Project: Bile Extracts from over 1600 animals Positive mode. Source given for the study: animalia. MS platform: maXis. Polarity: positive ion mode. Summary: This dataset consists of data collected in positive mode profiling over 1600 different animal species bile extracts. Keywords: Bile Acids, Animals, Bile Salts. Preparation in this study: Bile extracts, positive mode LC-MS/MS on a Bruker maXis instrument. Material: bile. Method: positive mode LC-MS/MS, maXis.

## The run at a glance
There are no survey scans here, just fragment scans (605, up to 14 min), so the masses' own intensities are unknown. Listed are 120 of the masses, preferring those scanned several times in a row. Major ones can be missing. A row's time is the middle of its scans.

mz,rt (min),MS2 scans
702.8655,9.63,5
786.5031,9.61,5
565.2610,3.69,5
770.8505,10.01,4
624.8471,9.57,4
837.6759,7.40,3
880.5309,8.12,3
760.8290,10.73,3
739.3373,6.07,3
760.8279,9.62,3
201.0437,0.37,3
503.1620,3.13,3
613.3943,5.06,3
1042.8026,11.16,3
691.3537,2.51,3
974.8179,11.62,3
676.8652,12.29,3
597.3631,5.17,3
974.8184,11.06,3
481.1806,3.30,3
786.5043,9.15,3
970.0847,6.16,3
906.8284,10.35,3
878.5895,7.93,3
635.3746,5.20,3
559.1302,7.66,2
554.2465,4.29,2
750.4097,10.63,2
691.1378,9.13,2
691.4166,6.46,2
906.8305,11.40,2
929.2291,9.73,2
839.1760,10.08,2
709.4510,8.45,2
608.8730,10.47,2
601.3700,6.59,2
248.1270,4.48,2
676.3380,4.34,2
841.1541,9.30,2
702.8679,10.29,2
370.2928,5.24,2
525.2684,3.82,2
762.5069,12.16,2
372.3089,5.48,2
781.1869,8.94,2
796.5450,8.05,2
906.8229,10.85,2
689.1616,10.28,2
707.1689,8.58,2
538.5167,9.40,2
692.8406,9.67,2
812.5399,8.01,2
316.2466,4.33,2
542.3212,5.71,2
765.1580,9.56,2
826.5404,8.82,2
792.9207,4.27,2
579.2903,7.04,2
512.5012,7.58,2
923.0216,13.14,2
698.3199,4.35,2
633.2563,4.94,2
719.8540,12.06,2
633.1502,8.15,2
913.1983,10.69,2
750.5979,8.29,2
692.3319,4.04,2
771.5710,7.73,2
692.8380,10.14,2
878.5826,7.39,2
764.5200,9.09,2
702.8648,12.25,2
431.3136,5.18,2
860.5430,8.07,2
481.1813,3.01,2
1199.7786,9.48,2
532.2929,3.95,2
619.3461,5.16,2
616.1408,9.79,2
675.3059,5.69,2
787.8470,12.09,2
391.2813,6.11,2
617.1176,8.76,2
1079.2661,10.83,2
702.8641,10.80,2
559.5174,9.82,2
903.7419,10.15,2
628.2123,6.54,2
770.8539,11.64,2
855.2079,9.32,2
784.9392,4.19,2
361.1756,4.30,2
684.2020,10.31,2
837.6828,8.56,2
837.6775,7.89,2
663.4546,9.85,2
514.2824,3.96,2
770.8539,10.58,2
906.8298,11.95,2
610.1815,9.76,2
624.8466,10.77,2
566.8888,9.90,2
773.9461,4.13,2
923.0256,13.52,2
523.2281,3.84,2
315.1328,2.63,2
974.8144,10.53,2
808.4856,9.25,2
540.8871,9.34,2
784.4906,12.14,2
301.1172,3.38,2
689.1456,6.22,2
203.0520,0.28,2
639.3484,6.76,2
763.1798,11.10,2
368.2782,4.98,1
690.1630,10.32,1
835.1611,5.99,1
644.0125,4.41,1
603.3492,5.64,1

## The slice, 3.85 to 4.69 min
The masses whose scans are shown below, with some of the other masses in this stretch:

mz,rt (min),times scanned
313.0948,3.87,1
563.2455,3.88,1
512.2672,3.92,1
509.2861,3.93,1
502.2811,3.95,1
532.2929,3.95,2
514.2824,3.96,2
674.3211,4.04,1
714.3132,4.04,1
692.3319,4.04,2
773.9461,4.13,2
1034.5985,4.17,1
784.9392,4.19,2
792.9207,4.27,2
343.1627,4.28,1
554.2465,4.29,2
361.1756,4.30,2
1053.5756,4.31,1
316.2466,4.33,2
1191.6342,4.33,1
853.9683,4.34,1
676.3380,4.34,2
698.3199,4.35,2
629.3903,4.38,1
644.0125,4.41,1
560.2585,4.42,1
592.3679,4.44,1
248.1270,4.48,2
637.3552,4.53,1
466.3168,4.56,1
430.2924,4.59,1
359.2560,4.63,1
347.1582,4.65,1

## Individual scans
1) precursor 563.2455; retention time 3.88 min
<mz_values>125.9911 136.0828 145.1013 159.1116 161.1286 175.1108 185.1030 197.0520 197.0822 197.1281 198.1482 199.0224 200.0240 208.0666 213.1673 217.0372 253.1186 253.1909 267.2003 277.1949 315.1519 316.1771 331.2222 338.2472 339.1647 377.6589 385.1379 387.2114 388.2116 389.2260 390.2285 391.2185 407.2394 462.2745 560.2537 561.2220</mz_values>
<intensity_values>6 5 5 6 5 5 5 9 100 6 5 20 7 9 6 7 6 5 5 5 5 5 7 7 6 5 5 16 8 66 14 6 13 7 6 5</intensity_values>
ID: Tentative composition C27H40NaO11+. This scan alone may not settle the call.

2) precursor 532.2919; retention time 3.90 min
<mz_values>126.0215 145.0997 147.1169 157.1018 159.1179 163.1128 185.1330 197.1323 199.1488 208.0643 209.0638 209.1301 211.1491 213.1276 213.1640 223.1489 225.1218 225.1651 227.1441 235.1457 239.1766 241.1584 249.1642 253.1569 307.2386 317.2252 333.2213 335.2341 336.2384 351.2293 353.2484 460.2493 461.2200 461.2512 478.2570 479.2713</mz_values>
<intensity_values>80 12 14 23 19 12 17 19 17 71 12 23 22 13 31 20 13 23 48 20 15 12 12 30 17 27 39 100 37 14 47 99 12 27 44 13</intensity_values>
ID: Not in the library, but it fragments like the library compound (CC(CCC(=O)NCCS(=O)(=O)O)C1CCC2C3C(O)CC4CC(=O)CCC4(C)C3CC(O)C12C) offset by +18.0106 = +H2O. (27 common, 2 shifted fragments) That gives C26H46NO8S+. Treat the relationship as a lead only.
Peak assignments:
- 126.0215 C2H8NO3S+
- 157.1018 C12H13+
- 185.1330 C14H17+
- 197.1323 C15H17+
- 199.1488 C15H19+
- 208.0643 C7H14NO4S+
- 223.1489 C17H19+
- 225.1651 C14H25S+
- 241.1584 C17H21O+
- 249.1642 C19H21+
- 253.1569 C18H21O+
- 317.2252 C24H29+
- 335.2341 C24H31O+
- 460.2493 C26H38NO4S+
- 479.2713 C26H41NO5S+•

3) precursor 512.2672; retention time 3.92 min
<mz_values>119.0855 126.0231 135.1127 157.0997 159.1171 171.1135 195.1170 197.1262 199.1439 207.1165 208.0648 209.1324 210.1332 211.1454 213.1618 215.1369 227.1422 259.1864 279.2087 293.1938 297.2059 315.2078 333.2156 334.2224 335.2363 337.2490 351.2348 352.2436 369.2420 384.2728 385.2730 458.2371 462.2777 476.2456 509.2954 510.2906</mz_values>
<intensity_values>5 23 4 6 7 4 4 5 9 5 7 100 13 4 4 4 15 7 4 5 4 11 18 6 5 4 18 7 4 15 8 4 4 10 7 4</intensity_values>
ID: Likely formula C26H41NO7S ([M+H]+, ion C26H42NO7S+). Estimated probability 0.74. Likely class: Steroids and steroid derivatives.
Peak assignments:
- 119.0855 C9H11+
- 159.1171 C12H15+
- 195.1170 C15H15+
- 207.1165 C16H15+
- 209.1324 C16H17+
- 227.1422 C16H19O+
- 334.2224 C16H32NO6+
- 335.2363 C24H31O+
- 385.2730 C25H37O3+
- 458.2371 C26H36NO4S+
- 476.2456 C26H38NO5S+
Candidates for C26H41NO7S [M+H]+, with the chance of each:
- CC(CCC(=O)NCCS(=O)(=O)O)C1CCC2C3C(O)CC4=CC(=O)CCC4(C)C3CC(O)C12C (in silico) (0.11)
- other (0.89)

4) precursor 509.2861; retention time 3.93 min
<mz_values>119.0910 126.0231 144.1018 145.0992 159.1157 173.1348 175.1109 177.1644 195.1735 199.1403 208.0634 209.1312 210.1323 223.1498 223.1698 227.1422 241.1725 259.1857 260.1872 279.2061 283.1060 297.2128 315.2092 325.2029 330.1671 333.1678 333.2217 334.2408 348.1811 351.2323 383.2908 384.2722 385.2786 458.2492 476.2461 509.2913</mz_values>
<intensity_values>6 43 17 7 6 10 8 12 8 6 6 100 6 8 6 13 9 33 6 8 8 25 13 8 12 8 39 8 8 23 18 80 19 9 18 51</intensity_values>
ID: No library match. No confident formula. Fragments with one fitting formula: 159.1157 C12H15+, 144.1018 C7H14NO2+.

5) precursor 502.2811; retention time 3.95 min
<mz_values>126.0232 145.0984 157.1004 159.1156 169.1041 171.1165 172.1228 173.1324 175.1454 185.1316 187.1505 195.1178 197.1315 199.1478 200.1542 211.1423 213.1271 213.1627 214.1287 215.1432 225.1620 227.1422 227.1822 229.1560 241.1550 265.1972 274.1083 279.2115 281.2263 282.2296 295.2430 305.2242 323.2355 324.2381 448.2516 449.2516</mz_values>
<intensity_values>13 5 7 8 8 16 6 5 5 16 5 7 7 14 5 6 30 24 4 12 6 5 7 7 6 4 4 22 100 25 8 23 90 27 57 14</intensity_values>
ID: C25H43NO7S, [M+H]+, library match (level 2). SMILES CC(CC(=O)NCCS(=O)(=O)O)C1CCC2C3C(O)CC4CC(O)CCC4(C)C3CC(O)C12C.
Peak assignments:
- 157.1004 C12H13+
- 159.1156 C12H15+
- 169.1041 C10H17S+
- 171.1165 C13H15+
- 173.1324 C13H17+
- 185.1316 C14H17+
- 187.1505 C11H23S+
- 197.1315 C15H17+
- 199.1478 C15H19+
- 213.1271 C15H17O+
- 213.1627 C16H21+
- 215.1432 C15H19O+
- 225.1620 C17H21+
- 227.1422 C16H19O+
- 227.1822 C14H27S+
- 305.2242 C23H29+
- 323.2355 C23H31O+
- 448.2516 C25H38NO4S+

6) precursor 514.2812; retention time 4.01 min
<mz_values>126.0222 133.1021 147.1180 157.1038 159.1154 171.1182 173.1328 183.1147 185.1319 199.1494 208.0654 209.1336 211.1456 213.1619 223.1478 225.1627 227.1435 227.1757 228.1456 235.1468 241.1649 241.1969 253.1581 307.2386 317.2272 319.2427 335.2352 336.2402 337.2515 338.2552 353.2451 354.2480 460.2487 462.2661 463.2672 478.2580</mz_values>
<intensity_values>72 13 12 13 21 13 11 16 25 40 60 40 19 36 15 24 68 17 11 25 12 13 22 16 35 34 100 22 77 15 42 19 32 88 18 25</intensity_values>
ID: Likely formula C26H43NO7S ([M+H]+, ion C26H44NO7S+). Estimated probability 0.88. Likely class: Steroids and steroid derivatives.
Peak assignments:
- 126.0222 C2H8NO3S+
- 157.1038 C9H17S+
- 173.1328 C13H17+
- 185.1319 C14H17+
- 213.1619 C16H21+
- 223.1478 C17H19+
- 225.1627 C17H21+
- 227.1435 C16H19O+
- 235.1468 C18H19+
- 241.1969 C15H29S+
- 253.1581 C18H21O+
- 335.2352 C24H31O+
- 337.2515 C24H33O+
- 353.2451 C24H33O2+
- 460.2487 C26H38NO4S+
- 478.2580 C26H40NO5S+
Candidates for C26H43NO7S [M+H]+, with the chance of each:
- 7-oxo-taurodeoxycholate, CC(CCC(=O)NCCS(=O)(=O)O)C1CCC2C3C(=O)CC4CC(O)CCC4(C)C3CC(O)C12C (0.54)
- other (0.46)

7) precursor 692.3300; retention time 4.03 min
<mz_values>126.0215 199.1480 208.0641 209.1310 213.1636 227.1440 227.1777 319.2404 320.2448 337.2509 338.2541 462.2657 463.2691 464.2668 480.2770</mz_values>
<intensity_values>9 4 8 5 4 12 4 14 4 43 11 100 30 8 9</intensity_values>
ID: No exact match. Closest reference: Cholic acid glucuronide, CC(CCC(=O)O)C1CCC2C3C(O)CC4CC(OC5OC(C(=O)O)C(O)C(O)C5O)CCC4(C)C3CC(O)C12C ([M+H]+ 585.3269), shifted by +107.0041 (+C2H5NO2S). (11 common, 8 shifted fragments) Likely C32H53NO13S, observed as [M+H]+. Likely change: taurine added as an amide. The link is tentative.
Peak assignments:
- 199.1480 C15H19+
- 209.1310 C16H17+
- 213.1636 C16H21+
- 227.1777 C17H23+
- 319.2404 C24H31+
- 337.2509 C24H33O+
- 464.2668 C22H42NO7S+

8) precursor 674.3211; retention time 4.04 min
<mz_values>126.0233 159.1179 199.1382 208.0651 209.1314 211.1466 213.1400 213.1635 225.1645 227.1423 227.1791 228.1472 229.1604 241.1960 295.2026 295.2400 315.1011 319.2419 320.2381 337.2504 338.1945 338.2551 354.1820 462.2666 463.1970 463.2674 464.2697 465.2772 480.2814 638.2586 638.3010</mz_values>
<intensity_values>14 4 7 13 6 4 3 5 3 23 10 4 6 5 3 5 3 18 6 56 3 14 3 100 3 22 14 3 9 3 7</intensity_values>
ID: Comes out with scan 7, and the two masses fit one molecule, C32H53NO13S, as [M+H]+ there and [M+H-H2O]+ here. So this ion is probably C32H52NO12S+.
Peak assignments:
- 209.1314 C16H17+
- 211.1466 C16H19+
- 213.1635 C16H21+
- 227.1423 C16H19O+
- 227.1791 C17H23+
- 229.1604 C13H25OS+
- 241.1960 C18H25+
- 295.2400 C22H31+
- 319.2419 C24H31+
- 337.2504 C24H33O+
- 480.2814 C22H42NO10+
- 638.3010 C32H48NO10S+

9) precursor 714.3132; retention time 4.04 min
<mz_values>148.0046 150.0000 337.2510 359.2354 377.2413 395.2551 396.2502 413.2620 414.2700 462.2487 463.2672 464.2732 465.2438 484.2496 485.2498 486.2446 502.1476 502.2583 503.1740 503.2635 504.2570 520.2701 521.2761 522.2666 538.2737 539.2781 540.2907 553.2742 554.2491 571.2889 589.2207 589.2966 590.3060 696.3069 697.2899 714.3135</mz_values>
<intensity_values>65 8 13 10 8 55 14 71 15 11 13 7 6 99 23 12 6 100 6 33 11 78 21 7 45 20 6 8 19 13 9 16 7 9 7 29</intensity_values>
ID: Elutes with scan 7, and together they fit one molecule, C32H53NO13S, as [M+H]+ there and [M+Na]+ here. The ion is then C32H53NNaO13S+.
Peak assignments:
- 395.2551 C24H36NaO3+
- 396.2502 C23H35NNaO3+
- 414.2700 C18H40NO9+
- 714.3135 C32H53NNaO13S+ precursor
Candidates for C32H53NO13S [M+Na]+, with the chance of each:
- CC(CCC(=O)NCCS(=O)(=O)O)C1CCC2C3C(O)CC4CC(OC5OC(C(=O)O)C(O)C(O)C5O)CCC4(C)C3CC(O)C12C (in silico) (0.15)
- other (0.85)

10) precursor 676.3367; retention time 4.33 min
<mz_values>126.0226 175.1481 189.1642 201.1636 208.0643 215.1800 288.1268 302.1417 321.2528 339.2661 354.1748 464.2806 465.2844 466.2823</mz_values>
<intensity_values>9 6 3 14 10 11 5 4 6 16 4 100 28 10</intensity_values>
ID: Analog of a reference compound (CC(CCC(=O)O)C1CCC2C3CCC4CC(OC5OC(C(=O)O)C(O)C(O)C5O)CCC4(C)C3CC(O)C12C); mass difference +107.0041, +C2H5NO2S. 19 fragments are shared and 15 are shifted. That gives C32H53NO12S ([M+H]+). Probably taurine added as an amide; the site is not known. The formula is firmer than the structure.
Peak assignments:
- 175.1481 C13H19+
- 189.1642 C14H21+
- 201.1636 C15H21+
- 215.1800 C16H23+
- 302.1417 C14H24NO4S+
- 339.2661 C24H35O+
- 354.1748 C14H28NO9+

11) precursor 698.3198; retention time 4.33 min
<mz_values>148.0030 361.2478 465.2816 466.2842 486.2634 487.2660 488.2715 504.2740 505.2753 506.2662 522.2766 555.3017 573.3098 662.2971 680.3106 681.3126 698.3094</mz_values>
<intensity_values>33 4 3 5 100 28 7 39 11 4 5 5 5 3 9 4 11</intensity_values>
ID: Comes out with scan 10, and together they fit one molecule, C32H53NO12S, as [M+H]+ there and [M+Na]+ here. The ion is then C32H53NNaO12S+.
Peak assignments:
- 466.2842 C22H44NO7S+
- 573.3098 C29H49O9S+
- 698.3094 C32H53NNaO12S+ precursor

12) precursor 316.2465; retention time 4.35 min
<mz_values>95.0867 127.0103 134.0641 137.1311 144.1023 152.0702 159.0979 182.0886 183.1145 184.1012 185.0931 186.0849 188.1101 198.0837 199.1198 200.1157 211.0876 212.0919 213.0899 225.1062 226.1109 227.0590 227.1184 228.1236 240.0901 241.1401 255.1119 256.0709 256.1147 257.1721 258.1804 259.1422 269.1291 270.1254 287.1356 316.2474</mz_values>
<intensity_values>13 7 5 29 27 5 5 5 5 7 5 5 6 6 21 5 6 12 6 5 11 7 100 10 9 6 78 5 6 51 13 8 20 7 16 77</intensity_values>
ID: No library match. No confident formula. Neutral losses: C3H9N to 257.1721.

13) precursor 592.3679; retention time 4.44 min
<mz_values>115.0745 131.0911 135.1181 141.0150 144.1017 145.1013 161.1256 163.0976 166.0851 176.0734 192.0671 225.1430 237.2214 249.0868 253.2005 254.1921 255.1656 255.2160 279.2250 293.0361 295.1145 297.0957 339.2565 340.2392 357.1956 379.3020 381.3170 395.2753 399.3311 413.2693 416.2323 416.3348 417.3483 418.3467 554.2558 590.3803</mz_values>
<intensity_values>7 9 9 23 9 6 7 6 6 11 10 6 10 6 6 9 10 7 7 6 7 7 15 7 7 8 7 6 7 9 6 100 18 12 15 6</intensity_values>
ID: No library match. No confident formula. Neutral losses: C6H8O6 to 416.3348. Fragments with one fitting formula: 145.1013 C11H13+.

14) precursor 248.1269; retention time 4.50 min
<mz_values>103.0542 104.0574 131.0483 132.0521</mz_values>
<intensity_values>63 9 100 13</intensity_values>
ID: Tentative composition C14H18NO3+. Estimated probability 0.59.
Peak assignments:
- 103.0542 C8H7+
- 131.0483 C9H7O+

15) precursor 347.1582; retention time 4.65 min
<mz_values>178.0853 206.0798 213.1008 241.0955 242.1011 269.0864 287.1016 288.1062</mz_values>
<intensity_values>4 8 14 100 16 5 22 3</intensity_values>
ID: Tentative composition C18H23N2O5+. Estimated probability 0.50.
Peak assignments:
- 206.0798 C11H12NO3+
- 213.1008 C13H13N2O+
- 241.0955 C14H13N2O2+
- 287.1016 C15H15N2O4+

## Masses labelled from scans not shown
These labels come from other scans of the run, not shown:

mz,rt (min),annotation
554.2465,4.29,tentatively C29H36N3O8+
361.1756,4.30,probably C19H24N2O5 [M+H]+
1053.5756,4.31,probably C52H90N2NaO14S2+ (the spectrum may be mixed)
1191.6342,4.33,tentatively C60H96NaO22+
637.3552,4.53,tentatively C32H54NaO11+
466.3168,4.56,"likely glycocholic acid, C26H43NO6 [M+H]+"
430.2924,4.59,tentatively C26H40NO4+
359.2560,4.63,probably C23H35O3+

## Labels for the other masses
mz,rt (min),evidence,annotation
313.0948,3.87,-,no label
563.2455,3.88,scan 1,tentatively C27H40NaO11+
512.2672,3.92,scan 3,probably C26H41NO7S [M+H]+
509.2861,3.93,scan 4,no label
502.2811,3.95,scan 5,"putatively CC(CC(=O)NCCS(=O)(=O)O)C1CCC2C3C(O)CC4CC(O)CCC4(C)C3CC(O)C12C, C25H43NO7S [M+H]+"
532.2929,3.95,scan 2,C26H46NO8S+
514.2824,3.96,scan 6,probably C26H43NO7S [M+H]+
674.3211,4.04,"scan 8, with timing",probably [M+H-H2O]+ of the molecule that gives 692.3319 (C32H53NO13S)
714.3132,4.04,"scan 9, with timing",probably [M+Na]+ of the molecule that gives 692.3319 (C32H53NO13S)
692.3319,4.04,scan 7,probably C32H53NO13S [M+H]+
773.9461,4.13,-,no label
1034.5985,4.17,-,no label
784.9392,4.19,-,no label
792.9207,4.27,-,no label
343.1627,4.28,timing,probably [M+H-H2O]+ of the molecule that gives 361.1756 (C19H24N2O5)
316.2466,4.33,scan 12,no label
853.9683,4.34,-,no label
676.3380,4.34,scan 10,probably C32H53NO12S [M+H]+
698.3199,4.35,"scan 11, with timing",probably [M+Na]+ of the molecule that gives 676.3380 (C32H53NO12S)
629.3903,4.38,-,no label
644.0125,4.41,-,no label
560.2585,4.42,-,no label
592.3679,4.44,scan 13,no label
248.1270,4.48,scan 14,tentatively C14H18NO3+
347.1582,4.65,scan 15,tentatively C18H23N2O5+

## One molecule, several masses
- At 4.04 min, 3 masses probably come from one molecule, C32H53NO13S: 692.3319 [M+H]+, 714.3132 [M+Na]+ and 674.3211 [M+H-H2O]+.
- At 4.30 min, 2 masses probably come from one molecule, C19H24N2O5: 361.1756 [M+H]+ and 343.1627 [M+H-H2O]+.
- At 4.34 min, 2 masses probably come from one molecule, C32H53NO12S: 676.3380 [M+H]+ and 698.3199 [M+Na]+.